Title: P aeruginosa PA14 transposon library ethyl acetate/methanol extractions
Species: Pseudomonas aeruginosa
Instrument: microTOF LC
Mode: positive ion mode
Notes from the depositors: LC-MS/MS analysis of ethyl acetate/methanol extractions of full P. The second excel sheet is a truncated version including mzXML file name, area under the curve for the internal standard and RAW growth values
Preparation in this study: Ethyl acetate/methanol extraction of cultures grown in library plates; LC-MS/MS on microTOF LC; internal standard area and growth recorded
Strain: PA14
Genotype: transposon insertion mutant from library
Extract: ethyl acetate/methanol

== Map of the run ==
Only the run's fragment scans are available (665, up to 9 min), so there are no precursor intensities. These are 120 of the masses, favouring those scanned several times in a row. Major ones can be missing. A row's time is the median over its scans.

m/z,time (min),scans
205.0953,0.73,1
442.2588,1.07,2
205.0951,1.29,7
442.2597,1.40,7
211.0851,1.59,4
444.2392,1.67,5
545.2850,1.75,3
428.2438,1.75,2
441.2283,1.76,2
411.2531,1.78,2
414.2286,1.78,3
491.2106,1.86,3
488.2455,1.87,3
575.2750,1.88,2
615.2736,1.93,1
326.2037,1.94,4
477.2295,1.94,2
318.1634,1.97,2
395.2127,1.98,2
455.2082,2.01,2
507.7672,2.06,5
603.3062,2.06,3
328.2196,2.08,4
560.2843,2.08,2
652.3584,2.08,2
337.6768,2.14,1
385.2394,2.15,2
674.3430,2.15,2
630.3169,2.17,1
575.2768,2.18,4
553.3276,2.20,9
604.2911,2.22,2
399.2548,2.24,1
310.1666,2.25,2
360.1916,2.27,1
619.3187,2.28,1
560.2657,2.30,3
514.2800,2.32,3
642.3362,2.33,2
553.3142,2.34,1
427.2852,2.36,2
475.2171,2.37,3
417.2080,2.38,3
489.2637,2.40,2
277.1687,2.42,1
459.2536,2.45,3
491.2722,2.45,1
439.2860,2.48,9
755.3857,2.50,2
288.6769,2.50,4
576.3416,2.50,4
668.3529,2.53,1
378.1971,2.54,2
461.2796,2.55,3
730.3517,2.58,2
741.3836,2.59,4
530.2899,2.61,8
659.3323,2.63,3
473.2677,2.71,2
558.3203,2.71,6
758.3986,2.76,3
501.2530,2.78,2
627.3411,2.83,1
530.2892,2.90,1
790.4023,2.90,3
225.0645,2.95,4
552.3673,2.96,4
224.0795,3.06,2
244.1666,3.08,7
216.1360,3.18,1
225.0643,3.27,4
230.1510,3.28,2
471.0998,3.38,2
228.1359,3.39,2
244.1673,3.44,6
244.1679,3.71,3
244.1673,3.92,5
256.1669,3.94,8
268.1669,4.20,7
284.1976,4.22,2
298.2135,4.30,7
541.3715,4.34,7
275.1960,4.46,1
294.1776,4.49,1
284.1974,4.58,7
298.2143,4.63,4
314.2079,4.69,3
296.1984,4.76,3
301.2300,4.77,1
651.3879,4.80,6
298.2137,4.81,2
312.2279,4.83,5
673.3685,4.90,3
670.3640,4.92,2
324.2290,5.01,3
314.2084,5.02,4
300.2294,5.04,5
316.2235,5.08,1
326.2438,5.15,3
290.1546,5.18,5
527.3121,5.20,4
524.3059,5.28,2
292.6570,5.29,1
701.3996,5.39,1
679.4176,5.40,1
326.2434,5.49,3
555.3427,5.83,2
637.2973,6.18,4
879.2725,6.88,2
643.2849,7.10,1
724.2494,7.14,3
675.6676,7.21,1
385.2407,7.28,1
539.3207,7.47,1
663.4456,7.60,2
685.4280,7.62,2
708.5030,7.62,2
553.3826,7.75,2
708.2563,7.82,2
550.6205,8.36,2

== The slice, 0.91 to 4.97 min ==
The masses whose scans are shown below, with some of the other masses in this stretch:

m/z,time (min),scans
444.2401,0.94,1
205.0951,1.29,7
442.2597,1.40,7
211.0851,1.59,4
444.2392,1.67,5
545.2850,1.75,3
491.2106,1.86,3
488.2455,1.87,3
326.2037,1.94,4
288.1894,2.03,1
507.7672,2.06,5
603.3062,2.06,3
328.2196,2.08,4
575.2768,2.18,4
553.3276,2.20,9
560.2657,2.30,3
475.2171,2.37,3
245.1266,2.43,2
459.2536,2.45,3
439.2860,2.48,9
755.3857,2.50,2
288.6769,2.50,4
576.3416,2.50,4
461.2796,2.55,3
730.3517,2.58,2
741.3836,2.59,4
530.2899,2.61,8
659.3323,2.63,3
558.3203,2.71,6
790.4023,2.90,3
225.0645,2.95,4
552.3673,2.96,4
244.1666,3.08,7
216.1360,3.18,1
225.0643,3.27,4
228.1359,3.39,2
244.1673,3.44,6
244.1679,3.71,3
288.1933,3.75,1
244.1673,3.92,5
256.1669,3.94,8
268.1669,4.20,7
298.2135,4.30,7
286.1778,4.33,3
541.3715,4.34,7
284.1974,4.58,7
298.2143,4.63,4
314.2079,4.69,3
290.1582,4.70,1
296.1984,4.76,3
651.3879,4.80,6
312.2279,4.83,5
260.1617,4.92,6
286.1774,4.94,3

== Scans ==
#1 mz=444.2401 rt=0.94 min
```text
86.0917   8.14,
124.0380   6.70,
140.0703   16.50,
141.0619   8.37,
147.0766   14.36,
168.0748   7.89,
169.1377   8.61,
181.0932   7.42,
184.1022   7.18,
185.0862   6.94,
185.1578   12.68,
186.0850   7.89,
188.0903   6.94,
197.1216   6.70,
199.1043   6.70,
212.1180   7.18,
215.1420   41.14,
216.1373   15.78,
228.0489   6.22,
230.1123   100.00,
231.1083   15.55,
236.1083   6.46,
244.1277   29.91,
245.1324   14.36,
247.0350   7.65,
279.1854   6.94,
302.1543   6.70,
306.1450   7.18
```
Tentative composition C25H34NO6+. The call may need more than this one scan. Confidence 0.70.
Assigned peaks:
  236.1083 = C16H14NO+
  228.0489 = C9H10NO6+
  216.1373 = C14H18NO+
  215.1420 = C15H19O+
  188.0903 = C8H14NO4+

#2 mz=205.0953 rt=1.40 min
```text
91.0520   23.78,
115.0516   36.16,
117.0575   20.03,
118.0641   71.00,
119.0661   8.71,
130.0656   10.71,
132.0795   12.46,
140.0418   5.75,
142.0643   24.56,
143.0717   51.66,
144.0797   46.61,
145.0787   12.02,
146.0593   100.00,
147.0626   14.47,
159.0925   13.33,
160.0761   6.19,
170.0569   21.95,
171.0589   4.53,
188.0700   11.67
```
[M+H]+ of C11H12N2O2, probably Tryptophan, NC(Cc1c[nH]c2ccccc12)C(=O)O. Confidence 0.71. Class: Indoles and derivatives.
Assigned peaks:
  188.0700 = C11H10NO2+ (NH3 lost)
  160.0761 = C10H10NO+ (CH3NO lost)
  159.0925 = C10H11N2+ tryptophan immonium
  146.0593 = C9H8NO+ (C2H5NO lost)
  144.0797 = C10H10N+ (CH3NO2 lost)
  142.0643 = C10H8N+ (CH5NO2 lost)
  132.0795 = C9H10N+ (piece *Cc1c[nH]c2ccccc12)
  130.0656 = C9H8N+ indolylmethyl (quinolinium)
  118.0641 = C8H8N+ (piece *c1c[nH]c2ccccc12)
  115.0516 = C4H7N2O2+ (C7H6 lost)
  91.0520 = C2H7N2O2+ (C9H6 lost)
Structure candidates for C11H12N2O2 [M+H]+, most likely first:
  Tryptophan, NC(Cc1c[nH]c2ccccc12)C(=O)O 71%
  something else 29%

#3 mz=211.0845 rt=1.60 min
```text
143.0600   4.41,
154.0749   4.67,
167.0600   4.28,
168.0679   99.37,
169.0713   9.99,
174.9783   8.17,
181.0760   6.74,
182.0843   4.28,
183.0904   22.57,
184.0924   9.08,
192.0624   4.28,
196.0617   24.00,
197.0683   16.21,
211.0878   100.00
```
[M+H]+ of C13H10N2O, probably Pyocyanin, C[n+]1c2ccccc2nc2c([O-])cccc21. Confidence 0.88. Class: Diazanaphthalenes.
Assigned peaks:
  211.0878 = C13H11N2O+ precursor
  183.0904 = C12H11N2+ (CO lost)
  181.0760 = C12H9N2+ (CH2O lost)
  167.0600 = C11H7N2+ (C2H4O lost)
  143.0600 = C9H7N2+ (C4H4O lost)
Structure candidates for C13H10N2O [M+H]+, most likely first:
  Pyocyanin, C[n+]1c2ccccc2nc2c([O-])cccc21 88%
  something else 12%

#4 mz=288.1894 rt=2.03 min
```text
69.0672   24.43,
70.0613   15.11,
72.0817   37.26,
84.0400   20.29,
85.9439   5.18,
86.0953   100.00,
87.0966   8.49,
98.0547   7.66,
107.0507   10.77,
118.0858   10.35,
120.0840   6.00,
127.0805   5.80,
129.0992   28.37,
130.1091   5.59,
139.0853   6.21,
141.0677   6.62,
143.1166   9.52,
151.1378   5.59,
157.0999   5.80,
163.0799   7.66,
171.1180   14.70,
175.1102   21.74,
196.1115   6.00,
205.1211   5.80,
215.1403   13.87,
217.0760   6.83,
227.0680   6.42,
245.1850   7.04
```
[M+H]+ of C13H25N3O4; a weak lead is Ile-Gly-Val, CCC(C)C(N)C(=O)NCC(=O)NC(C(=O)O)C(C)C or something close to it. Confidence 0.51. Class: Polypeptides.
Assigned peaks:
  245.1850 = C12H25N2O3+ (HNCO lost)
  215.1403 = C10H19N2O3+ (C3H7NO lost)
  157.0999 = C12H13+
  143.1166 = C7H15N2O+ (C6H11NO3 lost)
  141.0677 = C6H9N2O2+ (C7H17NO2 lost)
  139.0853 = C7H11N2O+ (C6H15NO3 lost)
  118.0858 = C5H12NO2+ (C8H14N2O2 lost)
  107.0507 = C7H7O+
  86.0953 = C5H12N+
  72.0817 = C4H10N+

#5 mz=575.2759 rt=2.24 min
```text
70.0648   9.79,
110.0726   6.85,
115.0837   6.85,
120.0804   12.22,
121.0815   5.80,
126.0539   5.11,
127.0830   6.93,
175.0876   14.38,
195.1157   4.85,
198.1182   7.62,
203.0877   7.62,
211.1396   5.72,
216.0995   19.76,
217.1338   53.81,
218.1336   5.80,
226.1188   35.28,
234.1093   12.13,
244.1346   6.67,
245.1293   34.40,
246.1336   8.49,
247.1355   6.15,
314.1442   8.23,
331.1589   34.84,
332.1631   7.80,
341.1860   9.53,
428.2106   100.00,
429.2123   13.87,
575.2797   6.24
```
Likely NC(=O)CCC(NC(=O)C1CCCN1C(=O)C1CCCN1C(=O)C(N)Cc1ccccc1)C(=O)NC(CO)C(=O)O or a close isomer (C27H38N6O8, [M+H]+). Confidence 0.73. Class: Polypeptides.
Assigned peaks:
  575.2797 = C27H39N6O8+ precursor
  314.1442 = C12H20N5O5+
  245.1293 = C14H17N2O2+
  244.1346 = C15H18NO2+
  234.1093 = C8H16N3O5+
  226.1188 = C10H16N3O3+
  217.1338 = C13H17N2O+
  211.1396 = C6H19N4O4+
  195.1157 = C15H15+
  175.0876 = C10H11N2O+
  126.0539 = C6H8NO2+
  120.0804 = C8H10N+
  70.0648 = C4H8N+

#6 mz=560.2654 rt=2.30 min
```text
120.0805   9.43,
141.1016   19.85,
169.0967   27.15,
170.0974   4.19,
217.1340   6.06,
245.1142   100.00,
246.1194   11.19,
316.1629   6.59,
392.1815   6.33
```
Likely CC(N)C(=O)N1CCCC1C(=O)NC(Cc1ccccc1)C(=O)N1CCCC1C(=O)NC(CCC(=O)O)C(=O)O or a close isomer (C27H37N5O8, [M+H]+). Confidence 0.77. Class: Polypeptides.
Assigned peaks:
  217.1340 = C13H17N2O+
  169.0967 = C8H13N2O2+
  141.1016 = C7H13N2O+
  120.0805 = C8H10N+

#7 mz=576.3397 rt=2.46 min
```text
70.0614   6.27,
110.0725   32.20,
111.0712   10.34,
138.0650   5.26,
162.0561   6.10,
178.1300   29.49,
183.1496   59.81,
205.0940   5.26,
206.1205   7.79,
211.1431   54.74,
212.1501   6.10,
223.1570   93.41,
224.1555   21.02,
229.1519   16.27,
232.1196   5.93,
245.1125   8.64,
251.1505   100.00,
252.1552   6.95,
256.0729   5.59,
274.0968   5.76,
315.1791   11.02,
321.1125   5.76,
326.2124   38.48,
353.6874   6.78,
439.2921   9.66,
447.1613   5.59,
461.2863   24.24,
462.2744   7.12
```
Tentative composition C29H46N5O7+. Another ion of the same compound would help confirm this. Confidence 0.66.
Assigned peaks:
  326.2124 = C21H28NO2+
  274.0968 = C17H12N3O+
  245.1125 = C10H17N2O5+
  229.1519 = C11H21N2O3+
  212.1501 = C9H18N5O+
  211.1431 = C11H19N2O2+
  205.0940 = C6H13N4O4+
  183.1496 = C10H19N2O+
  178.1300 = C5H16N5O2+
  162.0561 = C9H8NO2+
  138.0650 = C6H8N3O+

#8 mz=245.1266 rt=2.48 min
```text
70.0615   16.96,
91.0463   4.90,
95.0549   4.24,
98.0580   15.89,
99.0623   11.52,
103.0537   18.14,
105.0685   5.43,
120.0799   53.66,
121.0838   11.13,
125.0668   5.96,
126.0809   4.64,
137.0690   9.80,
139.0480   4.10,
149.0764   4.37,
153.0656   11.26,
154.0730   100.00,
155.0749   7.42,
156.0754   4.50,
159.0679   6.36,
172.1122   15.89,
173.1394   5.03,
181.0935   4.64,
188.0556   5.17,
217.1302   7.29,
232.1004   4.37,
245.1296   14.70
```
Likely cyclo(L-Phe-D-Pro), O=C1NC(Cc2ccccc2)C(=O)N2CCCC12 or a close isomer (C14H16N2O2, [M+H]+). Confidence 0.81. Class: Carboxylic acids and derivatives.
Assigned peaks:
  245.1296 = C14H17N2O2+ precursor
  172.1122 = C12H14N+ (C2H3NO2 lost)
  153.0656 = C7H9N2O2+ (C7H8 lost)
  120.0799 = C8H10N+ (C6H7NO2 lost)
  105.0685 = C8H9+ (C6H8N2O2 lost)
  103.0537 = C8H7+ (C6H10N2O2 lost)

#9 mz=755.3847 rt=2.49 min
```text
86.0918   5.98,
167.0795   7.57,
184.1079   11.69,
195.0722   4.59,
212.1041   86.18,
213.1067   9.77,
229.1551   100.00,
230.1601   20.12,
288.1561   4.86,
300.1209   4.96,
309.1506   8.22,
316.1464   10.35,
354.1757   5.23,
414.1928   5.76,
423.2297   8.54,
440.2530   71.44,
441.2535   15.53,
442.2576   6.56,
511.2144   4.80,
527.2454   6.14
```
C33H55N8O12+; most likely C33H54N8O12 as [M+H]+. No structure assigned. Confidence 0.87.
Assigned peaks:
  229.1551 = C11H21N2O3+
  212.1041 = C9H14N3O3+
  184.1079 = C8H14N3O2+

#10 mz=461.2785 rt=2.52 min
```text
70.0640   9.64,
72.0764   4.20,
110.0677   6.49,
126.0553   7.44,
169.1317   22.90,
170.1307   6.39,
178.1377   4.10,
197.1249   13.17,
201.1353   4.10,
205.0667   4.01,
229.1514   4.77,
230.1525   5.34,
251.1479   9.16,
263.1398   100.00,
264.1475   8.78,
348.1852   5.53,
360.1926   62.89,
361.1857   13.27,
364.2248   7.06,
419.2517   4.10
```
C22H38N4NaO5+; most likely C22H38N4O5 as [M+Na]+. No structure assigned. Another ion of the same compound would help confirm this. Confidence 0.85.
Assigned peaks:
  419.2517 = C21H36N2NaO5+ (CH2N2 lost)
  348.1852 = C16H27N3NaO4+ (C6H11NO lost)
  263.1398 = C14H19N2O3+ (C8H19N2NaO2 lost)
  229.1514 = C9H22N2NaO3+
  126.0553 = C6H8NO2+
  110.0677 = C3H9N3Na+
  70.0640 = C4H8N+

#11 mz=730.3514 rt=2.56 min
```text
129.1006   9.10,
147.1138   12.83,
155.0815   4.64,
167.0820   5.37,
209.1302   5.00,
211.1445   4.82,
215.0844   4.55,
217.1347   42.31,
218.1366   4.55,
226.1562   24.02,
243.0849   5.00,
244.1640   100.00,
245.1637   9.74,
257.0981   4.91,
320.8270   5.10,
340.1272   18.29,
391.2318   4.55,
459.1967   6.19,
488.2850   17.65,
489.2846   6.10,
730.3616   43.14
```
C35H52N7O8S+; most likely C35H51N7O8S as [M+H]+. No structure assigned. Confidence 0.83. Class: Carboxylic acids and derivatives.
Assigned peaks:
  730.3616 = C35H52N7O8S+ precursor
  245.1637 = C15H21N2O+
  244.1640 = C11H22N3O3+
  226.1562 = C11H20N3O2+
  211.1445 = C11H19N2O2+
  167.0820 = C8H11N2O2+
  155.0815 = C7H11N2O2+
  147.1138 = C6H15N2O2+

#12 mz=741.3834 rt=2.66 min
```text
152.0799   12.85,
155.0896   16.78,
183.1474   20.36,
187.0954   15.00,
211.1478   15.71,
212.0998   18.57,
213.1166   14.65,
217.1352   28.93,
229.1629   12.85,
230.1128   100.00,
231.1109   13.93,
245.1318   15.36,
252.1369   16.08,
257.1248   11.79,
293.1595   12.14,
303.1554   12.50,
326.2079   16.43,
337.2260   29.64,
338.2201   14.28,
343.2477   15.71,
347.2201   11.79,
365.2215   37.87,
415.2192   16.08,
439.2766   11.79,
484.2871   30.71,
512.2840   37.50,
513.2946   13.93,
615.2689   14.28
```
Tentative composition C37H53N6O10+. Another ion of the same compound would help confirm this. Confidence 0.78.
Assigned peaks:
  245.1318 = C19H17+
  230.1128 = C9H16N3O4+
  217.1352 = C13H17N2O+
  211.1478 = C16H19+

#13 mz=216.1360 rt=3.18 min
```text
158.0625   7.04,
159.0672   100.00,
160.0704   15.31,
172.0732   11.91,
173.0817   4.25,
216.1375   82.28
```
Tentatively Pseudane V, CCCCCc1cc(=O)c2ccccc2[nH]1 (C14H17NO, [M+H]+). Confidence 0.54. Class: Quinolines and derivatives.
Structure candidates for C14H17NO [M+H]+, most likely first:
  Pseudane V, CCCCCc1cc(=O)c2ccccc2[nH]1 54%
  2-isopentylquinoline-4-one, CC(C)CCc1cc(=O)c2ccccc2[nH]1 10%
  something else 36%

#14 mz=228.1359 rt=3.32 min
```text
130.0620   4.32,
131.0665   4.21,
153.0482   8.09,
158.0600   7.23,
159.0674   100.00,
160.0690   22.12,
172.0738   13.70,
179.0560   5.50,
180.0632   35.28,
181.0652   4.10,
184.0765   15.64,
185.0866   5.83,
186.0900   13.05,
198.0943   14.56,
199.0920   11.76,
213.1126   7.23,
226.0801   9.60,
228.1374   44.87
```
C15H18NO+; most likely C15H17NO as [M+H]+. No structure assigned. Confidence 0.76.
Assigned peaks:
  228.1374 = C15H18NO+ precursor
  186.0900 = C12H12NO+ (C3H6 lost)
  184.0765 = C12H10NO+ (C3H8 lost)
  172.0738 = C11H10NO+ (C4H8 lost)
  158.0600 = C10H8NO+ (C5H10 lost)

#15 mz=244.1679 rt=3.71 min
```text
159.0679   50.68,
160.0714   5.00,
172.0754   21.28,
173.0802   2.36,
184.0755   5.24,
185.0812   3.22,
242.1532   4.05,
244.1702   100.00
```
HHQ, CCCCCCCc1cc(=O)c2ccccc2[nH]1; C16H21NO, [M+H]+. No standard was run. Confidence 0.98. Class: Quinolines and derivatives.
Assigned peaks:
  244.1702 = C16H22NO+ precursor
  172.0754 = C11H10NO+ (piece *CCc1cc(=O)c2ccccc2[nH]1)
Structure candidates for C16H21NO [M+H]+, most likely first:
  HHQ, CCCCCCCc1cc(=O)c2ccccc2[nH]1 98%
  something else 2%

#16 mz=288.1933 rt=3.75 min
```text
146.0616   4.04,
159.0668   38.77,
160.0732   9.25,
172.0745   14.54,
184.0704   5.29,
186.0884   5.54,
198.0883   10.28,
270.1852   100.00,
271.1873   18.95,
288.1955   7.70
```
Ion formula C18H26NO2+; adduct and structure open. Confidence 1.00. Class: Quinolines and derivatives.
Assigned peaks:
  288.1955 = C18H26NO2+ precursor
  270.1852 = C18H24NO+ (H2O lost)
  172.0745 = C11H10NO+ (C7H16O lost)
  146.0616 = C9H8NO+ (C9H18O lost)

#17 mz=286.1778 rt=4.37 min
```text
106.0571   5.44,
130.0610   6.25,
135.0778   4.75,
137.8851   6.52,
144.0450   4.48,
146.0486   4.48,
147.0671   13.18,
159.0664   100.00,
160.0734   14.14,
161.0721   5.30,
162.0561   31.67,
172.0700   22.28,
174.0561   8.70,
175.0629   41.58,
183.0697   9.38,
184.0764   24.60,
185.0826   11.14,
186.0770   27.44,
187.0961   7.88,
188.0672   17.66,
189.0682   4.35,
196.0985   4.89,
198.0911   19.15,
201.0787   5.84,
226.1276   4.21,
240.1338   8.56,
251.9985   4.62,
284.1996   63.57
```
C18H24NO2+; most likely C18H23NO2 as [M+H]+. No structure assigned. Confidence 0.92. Class: Quinolines and derivatives.
Assigned peaks:
  198.0911 = C13H12NO+ (C5H12O lost)
  184.0764 = C12H10NO+ (C6H14O lost)
  174.0561 = C10H8NO2+ (C8H16 lost)
  162.0561 = C9H8NO2+ (C9H16 lost)
  144.0450 = C9H6NO+ (C9H18O lost)
Structure candidates for C18H23NO2 [M+H]+, most likely first:
  1-hydroxy-2-[(E)-non-2-enyl]quinolin-4-one, CCCCCCC=CCc1cc(=O)c2ccccc2n1O 49%
  CCCCCC=CCc1c(C)c(O)c2ccccc2[n+]1[O-] 19%
  something else 32%

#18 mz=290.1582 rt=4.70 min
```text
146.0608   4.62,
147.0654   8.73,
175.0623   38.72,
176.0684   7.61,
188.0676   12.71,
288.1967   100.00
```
Tentative composition C14H20N5O2+. Some main peaks are unassigned, so the spectrum may be mixed.

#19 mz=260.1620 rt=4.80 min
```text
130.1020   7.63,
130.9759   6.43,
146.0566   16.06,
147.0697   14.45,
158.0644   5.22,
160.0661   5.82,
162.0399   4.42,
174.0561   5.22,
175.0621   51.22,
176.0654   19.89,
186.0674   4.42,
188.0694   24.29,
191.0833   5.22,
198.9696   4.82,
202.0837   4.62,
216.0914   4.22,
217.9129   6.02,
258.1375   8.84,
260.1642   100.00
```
Tentatively 2-heptyl-3-hydroxy-4(1H)-Quinolone, CCCCCCCc1nc2ccccc2c(O)c1O (C16H21NO2, [M+H]+).

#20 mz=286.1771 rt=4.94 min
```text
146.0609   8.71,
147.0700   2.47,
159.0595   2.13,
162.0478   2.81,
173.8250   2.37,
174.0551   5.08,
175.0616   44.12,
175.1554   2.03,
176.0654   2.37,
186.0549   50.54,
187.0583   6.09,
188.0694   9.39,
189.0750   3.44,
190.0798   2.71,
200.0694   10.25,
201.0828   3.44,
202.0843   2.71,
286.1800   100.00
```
C18H24NO2+; most likely C18H23NO2 as [M+H]+. No structure assigned. Confidence 0.93. Class: Quinolines and derivatives.
Assigned peaks:
  286.1800 = C18H24NO2+ precursor
  202.0843 = C12H12NO2+ (C6H12 lost)
  200.0694 = C12H10NO2+ (C6H14 lost)
  188.0694 = C11H10NO2+ (C7H14 lost)
  186.0549 = C11H8NO2+ (C7H16 lost)
  174.0551 = C10H8NO2+ (C8H16 lost)
  146.0609 = C9H8NO+ (C9H16O lost)
Structure candidates for C18H23NO2 [M+H]+, most likely first:
  1-hydroxy-2-(non-1-en-1-yl)quinolin-4-one, CCCCCCCC=Cc1cc(=O)c2ccccc2n1O 31%
  CCCCCCCC=Cc1[nH]c2ccccc2c(=O)c1O (in silico) 12%
  something else 57%

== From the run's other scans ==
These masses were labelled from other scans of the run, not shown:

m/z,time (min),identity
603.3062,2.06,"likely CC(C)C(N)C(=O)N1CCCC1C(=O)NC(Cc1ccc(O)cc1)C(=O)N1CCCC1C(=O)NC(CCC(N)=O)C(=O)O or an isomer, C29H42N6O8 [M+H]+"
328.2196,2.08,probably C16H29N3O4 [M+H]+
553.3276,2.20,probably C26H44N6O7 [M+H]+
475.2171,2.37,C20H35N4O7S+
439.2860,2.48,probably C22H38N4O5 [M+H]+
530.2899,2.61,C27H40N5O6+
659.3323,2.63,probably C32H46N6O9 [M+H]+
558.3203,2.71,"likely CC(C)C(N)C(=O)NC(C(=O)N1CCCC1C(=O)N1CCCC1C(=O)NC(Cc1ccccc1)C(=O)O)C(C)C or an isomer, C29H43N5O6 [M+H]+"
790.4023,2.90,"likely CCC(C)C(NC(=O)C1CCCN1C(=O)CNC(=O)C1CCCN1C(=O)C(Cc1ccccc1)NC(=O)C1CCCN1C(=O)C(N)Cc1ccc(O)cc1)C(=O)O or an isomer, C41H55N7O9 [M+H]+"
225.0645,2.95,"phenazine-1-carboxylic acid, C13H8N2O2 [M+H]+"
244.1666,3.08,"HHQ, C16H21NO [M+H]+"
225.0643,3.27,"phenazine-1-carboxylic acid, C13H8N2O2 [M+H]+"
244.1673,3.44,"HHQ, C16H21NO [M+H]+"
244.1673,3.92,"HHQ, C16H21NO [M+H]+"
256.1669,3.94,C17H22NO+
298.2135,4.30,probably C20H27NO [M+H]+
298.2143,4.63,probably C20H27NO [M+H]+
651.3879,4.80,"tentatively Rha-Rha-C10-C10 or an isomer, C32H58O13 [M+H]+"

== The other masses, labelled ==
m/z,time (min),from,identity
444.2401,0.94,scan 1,tentatively C25H34NO6+
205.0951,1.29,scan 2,"likely Tryptophan, C11H12N2O2 [M+H]+"
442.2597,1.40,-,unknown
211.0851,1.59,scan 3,"likely Pyocyanin, C13H10N2O [M+H]+"
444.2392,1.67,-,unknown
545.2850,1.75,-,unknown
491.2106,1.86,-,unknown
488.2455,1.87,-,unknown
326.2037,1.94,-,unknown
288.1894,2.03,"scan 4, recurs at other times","tentatively Ile-Gly-Val or an isomer, C13H25N3O4 [M+H]+ (perhaps background, or a peak's tail)"
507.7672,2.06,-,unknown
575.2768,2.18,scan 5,"likely NC(=O)CCC(NC(=O)C1CCCN1C(=O)C1CCCN1C(=O)C(N)Cc1ccccc1)C(=O)NC(CO)C(=O)O or an isomer, C27H38N6O8 [M+H]+"
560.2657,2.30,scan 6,"likely CC(N)C(=O)N1CCCC1C(=O)NC(Cc1ccccc1)C(=O)N1CCCC1C(=O)NC(CCC(=O)O)C(=O)O or an isomer, C27H37N5O8 [M+H]+"
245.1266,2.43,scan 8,"likely cyclo(L-Phe-D-Pro) or an isomer, C14H16N2O2 [M+H]+"
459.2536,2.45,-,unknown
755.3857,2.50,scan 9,probably C33H54N8O12 [M+H]+
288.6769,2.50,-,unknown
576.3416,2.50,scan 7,tentatively C29H46N5O7+
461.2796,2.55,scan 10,probably C22H38N4O5 [M+Na]+
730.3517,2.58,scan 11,probably C35H51N7O8S [M+H]+
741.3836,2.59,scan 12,tentatively C37H53N6O10+
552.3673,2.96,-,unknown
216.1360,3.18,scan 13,"tentatively Pseudane V, C14H17NO [M+H]+"
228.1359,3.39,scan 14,probably C15H17NO [M+H]+
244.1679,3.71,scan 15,"HHQ, C16H21NO [M+H]+"
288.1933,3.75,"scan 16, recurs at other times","C18H26NO2+ (perhaps background, or a peak's tail)"
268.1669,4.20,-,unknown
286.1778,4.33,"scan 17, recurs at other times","probably C18H23NO2 [M+H]+ (perhaps background, or a peak's tail)"
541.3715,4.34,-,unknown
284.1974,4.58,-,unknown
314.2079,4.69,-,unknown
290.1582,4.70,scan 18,tentatively C14H20N5O2+ (the spectrum may be mixed)
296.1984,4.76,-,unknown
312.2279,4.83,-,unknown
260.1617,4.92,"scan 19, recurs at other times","tentatively 2-heptyl-3-hydroxy-4(1H)-Quinolone, C16H21NO2 [M+H]+ (perhaps background, or a peak's tail)"
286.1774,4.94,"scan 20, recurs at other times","probably C18H23NO2 [M+H]+ (perhaps background, or a peak's tail)"